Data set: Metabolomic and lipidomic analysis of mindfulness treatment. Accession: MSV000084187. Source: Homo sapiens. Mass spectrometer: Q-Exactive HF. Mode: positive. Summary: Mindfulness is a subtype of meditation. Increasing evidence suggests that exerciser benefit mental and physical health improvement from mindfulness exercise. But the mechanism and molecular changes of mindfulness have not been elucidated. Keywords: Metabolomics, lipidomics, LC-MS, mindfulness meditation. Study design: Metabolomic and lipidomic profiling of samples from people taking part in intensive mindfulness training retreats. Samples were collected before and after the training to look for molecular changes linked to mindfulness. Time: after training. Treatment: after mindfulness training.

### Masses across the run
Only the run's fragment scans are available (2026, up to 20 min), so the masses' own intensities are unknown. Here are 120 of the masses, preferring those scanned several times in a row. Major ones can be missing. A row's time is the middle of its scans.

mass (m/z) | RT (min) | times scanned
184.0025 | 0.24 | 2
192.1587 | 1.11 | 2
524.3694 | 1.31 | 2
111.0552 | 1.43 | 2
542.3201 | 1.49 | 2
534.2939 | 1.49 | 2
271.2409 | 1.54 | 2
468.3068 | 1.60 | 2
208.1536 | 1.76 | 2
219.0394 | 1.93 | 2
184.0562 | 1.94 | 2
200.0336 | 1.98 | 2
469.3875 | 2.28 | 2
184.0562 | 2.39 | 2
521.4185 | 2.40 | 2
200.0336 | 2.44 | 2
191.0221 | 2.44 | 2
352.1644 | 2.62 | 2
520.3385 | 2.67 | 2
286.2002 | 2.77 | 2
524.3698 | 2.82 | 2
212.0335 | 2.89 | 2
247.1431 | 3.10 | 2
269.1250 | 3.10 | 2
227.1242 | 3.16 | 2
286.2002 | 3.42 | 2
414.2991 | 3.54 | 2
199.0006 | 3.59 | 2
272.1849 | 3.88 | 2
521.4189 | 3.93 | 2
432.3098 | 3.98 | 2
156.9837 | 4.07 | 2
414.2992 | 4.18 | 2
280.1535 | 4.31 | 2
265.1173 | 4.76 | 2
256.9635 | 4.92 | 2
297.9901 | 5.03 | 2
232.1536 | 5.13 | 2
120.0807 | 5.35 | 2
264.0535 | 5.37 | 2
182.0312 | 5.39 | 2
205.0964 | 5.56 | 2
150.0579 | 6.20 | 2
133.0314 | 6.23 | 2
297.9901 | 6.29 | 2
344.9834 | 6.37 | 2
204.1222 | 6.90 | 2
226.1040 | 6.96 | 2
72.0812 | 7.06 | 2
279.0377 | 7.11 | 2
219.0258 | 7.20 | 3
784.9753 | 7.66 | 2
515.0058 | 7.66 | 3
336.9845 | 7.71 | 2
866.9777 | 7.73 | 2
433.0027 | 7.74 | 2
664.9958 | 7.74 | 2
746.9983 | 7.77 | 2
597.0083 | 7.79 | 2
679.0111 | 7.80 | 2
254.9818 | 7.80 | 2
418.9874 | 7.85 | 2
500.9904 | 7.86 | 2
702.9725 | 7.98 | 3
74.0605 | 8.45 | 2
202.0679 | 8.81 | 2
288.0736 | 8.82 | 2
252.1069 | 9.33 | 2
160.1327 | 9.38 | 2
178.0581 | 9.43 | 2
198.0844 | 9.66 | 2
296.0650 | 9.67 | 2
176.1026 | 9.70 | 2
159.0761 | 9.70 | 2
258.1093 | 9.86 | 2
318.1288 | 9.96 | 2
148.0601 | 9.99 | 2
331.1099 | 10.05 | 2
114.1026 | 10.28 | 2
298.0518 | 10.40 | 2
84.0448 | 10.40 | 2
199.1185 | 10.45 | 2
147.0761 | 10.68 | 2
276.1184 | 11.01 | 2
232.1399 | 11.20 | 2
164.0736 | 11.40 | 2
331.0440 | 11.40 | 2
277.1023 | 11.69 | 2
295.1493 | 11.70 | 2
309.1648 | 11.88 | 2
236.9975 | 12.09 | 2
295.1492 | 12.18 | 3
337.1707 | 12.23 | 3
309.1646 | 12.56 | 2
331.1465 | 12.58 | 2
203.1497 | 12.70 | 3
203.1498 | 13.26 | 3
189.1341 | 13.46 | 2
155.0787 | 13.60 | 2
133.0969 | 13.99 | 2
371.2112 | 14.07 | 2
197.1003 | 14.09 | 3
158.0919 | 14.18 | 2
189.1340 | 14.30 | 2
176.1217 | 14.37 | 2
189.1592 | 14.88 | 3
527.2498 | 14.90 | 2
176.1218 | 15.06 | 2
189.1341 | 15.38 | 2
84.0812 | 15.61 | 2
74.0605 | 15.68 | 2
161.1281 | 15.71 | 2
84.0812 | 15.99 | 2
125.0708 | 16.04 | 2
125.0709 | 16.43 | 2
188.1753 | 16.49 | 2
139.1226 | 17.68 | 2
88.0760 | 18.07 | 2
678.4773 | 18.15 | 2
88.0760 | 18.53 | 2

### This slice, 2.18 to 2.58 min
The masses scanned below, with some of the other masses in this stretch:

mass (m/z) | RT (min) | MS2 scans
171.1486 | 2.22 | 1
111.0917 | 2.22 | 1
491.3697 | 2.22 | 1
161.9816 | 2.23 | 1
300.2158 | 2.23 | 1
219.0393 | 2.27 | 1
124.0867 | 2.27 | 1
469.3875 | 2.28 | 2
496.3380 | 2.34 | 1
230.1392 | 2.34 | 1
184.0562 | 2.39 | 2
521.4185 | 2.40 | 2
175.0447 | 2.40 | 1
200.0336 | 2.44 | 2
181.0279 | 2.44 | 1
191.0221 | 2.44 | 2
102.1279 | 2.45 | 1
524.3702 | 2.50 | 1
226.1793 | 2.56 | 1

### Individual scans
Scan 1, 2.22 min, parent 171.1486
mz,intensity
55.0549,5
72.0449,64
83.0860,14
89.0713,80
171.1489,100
Ion C9H19N2O+, likely [M+H]+ of C9H18N2O; structure open.
Fragment ions:
- 171.1489 C9H19N2O+ (precursor)
- 89.0713 C3H9N2O+ (loss of C6H10)
- 83.0860 C6H11+ (loss of C3H8N2O)
- 72.0449 C3H6NO+ (loss of C6H13N)
- 55.0549 C4H7+
Possible structures for C9H18N2O [M+H]+ (probability):
- 3-Cyclohexyl-1,1-dimethylurea, CN(C)C(=O)NC1CCCCC1, p=0.28
- something else, p=0.72

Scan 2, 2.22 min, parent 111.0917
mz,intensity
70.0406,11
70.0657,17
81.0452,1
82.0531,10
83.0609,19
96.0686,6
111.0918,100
Composition C6H11N2+; not identified further.
Fragment ions:
- 111.0918 C6H11N2+ (precursor)
- 83.0609 C4H7N2+ (loss of C2H4)
- 81.0452 C4H5N2+ (loss of C2H6)
- 70.0657 C4H8N+ (loss of C2H3N)

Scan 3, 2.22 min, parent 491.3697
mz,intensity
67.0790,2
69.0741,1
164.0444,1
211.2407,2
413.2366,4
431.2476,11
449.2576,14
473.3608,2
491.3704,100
Ion formula probably C28H52NaO5+. Another ion of the same compound would help confirm this.

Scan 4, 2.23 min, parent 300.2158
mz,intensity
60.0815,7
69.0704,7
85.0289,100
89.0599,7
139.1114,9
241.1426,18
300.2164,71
[M+H]+ of CAR 9:1, C16H29NO4 (rule-based lipid annotation).
Fragment ions:
- 300.2164 C16H30NO4+ (precursor)
- 139.1114 C9H15O+
- 85.0289 C4H5O2+
- 69.0704 C5H9+
- 60.0815 C3H10N+

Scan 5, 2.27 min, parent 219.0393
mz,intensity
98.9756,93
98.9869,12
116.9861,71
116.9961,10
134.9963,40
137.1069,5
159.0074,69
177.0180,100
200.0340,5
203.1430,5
Probably not a sample metabolite as such: calcium adduct ion, CaC4H11N4O4+.

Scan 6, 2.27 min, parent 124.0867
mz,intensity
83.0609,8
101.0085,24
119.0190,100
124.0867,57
Composition C6H10N3+; not identified further. Possibly formed in the source. Much of the strong signal is not assigned to this ion.

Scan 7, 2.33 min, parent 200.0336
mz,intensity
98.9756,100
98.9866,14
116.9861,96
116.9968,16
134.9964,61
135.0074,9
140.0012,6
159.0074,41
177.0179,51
Probably not a sample metabolite as such: calcium adduct ion, CaC5H10N3O3+.

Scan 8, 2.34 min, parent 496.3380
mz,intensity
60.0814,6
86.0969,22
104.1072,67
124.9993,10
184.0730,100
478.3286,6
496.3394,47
Level 3: LPC 16:0 | C24H50NO7P | [M+H]+.
Fragment ions:
- 496.3394 C24H51NO7P+ (precursor)
- 478.3286 C24H49NO6P+ (loss of H2O)
- 184.0730 C5H15NO4P+
- 124.9993 C2H6O4P+
- 104.1072 C5H14NO+
- 86.0969 C5H12N+
- 60.0814 C3H10N+

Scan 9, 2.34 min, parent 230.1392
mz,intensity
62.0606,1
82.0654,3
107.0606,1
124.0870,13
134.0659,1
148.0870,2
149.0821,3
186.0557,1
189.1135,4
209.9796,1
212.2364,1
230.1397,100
Composition C12H16N5+; not identified further. Class: Diazines.
Fragment ions:
- 230.1397 C12H16N5+ (precursor)
- 189.1135 C10H13N4+ (loss of C2H3N)
- 149.0821 C7H9N4+ (loss of C5H7N)
- 148.0870 C8H10N3+ (loss of C4H6N2)
- 124.0870 C6H10N3+
- 107.0606 C6H7N2+
- 82.0654 C5H8N+

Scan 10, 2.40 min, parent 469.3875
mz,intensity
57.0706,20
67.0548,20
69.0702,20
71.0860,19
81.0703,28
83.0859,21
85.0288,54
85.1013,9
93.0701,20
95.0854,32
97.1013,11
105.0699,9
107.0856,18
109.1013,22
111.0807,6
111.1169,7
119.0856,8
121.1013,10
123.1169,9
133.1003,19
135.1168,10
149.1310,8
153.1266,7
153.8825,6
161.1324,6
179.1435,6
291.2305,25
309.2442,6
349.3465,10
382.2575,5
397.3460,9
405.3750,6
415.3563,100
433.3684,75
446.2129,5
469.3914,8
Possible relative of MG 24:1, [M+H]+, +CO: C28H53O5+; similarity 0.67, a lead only. Formula candidates: C28H53O5+, score 0.82. If right, neutral C28H52O5, [M+H]+. If C28H53O5+: assigned product ions: 433.3684 C28H49O3+, 415.3563 C28H47O2+, 397.3460 C28H45O+, 349.3465 C24H45O+, 179.1435 C12H19O+, 161.1324 C12H17+, 153.1266 C10H17O+, 135.1168 C10H15+, 133.1003 C10H13+, 123.1169 C9H15+, 121.1013 C9H13+, 119.0856 C9H11+, 111.1169 C8H15+, 111.0807 C7H11O+, 109.1013 C8H13+, 107.0856 C8H11+, 105.0699 C8H9+, 97.1013 C7H13+, 95.0854 C7H11+, 93.0701 C7H9+, 85.1013 C6H13+, 85.0288 C4H5O2+, 83.0859 C6H11+, 81.0703 C6H9+, 71.0860 C5H11+, 69.0702 C5H9+, 67.0548 C5H7+, 57.0706 C4H9+. Mass differences fit 2 H2O to 433.3684, 3 H2O to 415.3563.

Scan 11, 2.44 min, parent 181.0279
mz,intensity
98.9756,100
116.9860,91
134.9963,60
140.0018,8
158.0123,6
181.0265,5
Likely inorganic or metal-containing ion.

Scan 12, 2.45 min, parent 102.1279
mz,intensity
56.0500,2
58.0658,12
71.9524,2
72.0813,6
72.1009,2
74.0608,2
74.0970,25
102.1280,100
Ion C6H16N+, likely [M+H]+ of C6H15N; structure open. Class: Organonitrogen compounds.
Fragment ions:
- 102.1280 C6H16N+ (precursor)
- 74.0970 C4H12N+ (loss of C2H4)
- 72.0813 C4H10N+ (loss of C2H6)
- 58.0658 C3H8N+ (loss of C3H8)
Possible structures for C6H15N [M+H]+ (probability):
- Triethylamine, CCN(CC)CC, p=0.45
- something else, p=0.55

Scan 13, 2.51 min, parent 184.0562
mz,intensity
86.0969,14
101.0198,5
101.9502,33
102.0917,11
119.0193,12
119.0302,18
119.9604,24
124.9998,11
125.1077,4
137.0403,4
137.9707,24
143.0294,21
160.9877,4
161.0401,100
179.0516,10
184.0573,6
No annotation.

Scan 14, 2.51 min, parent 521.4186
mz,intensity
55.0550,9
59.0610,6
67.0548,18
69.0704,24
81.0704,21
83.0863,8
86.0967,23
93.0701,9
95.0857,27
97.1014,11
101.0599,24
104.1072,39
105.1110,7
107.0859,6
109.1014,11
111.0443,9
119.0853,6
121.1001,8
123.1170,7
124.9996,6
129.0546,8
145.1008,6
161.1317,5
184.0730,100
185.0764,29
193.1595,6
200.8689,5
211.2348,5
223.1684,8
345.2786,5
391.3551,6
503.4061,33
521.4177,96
Fragments with one fitting formula: 145.1008 C11H13+, 129.0546 C6H9O3+, 123.1170 C9H15+, 119.0853 C9H11+, 111.0443 C6H7O2+, 109.1014 C8H13+, 107.0859 C8H11+, 104.1072 C5H14NO+, 101.0599 C5H9O2+, 97.1014 C7H13+, 95.0857 C7H11+, 93.0701 C7H9+, 86.0967 C5H12N+, 81.0704 C6H9+, 69.0704 C5H9+, 67.0548 C5H7+.

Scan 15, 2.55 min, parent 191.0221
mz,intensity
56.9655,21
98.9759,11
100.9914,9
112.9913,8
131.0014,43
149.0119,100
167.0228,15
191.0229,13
Probably not a sample metabolite as such: calcium adduct ion, CaC5H11O5+.

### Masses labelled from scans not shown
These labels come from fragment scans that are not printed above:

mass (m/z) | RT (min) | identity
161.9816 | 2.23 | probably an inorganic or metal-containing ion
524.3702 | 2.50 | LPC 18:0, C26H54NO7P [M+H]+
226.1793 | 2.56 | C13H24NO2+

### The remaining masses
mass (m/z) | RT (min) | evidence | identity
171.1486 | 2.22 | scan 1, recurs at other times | probably C9H18N2O [M+H]+ (perhaps background, or a peak's tail)
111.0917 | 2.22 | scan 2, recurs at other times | C6H11N2+ (perhaps background, or a peak's tail)
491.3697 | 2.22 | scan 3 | tentatively C28H52NaO5+
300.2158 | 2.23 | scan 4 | CAR 9:1, C16H29NO4 [M+H]+
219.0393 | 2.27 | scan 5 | probably a calcium adduct ion
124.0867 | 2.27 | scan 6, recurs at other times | probably C6H10N3+ (the spectrum may be mixed) (perhaps background, or a peak's tail)
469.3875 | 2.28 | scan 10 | unassigned
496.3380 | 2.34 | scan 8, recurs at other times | LPC 16:0, C24H50NO7P [M+H]+ (perhaps background, or a peak's tail)
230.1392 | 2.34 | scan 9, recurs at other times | C12H16N5+ (perhaps background, or a peak's tail)
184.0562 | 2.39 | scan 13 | unassigned
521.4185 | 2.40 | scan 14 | unassigned
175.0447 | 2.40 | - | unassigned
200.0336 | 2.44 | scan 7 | probably a calcium adduct ion
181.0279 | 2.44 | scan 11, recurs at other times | probably an inorganic or metal-containing ion (perhaps background, or a peak's tail)
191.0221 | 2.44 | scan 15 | probably a calcium adduct ion
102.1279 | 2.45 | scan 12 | probably C6H15N [M+H]+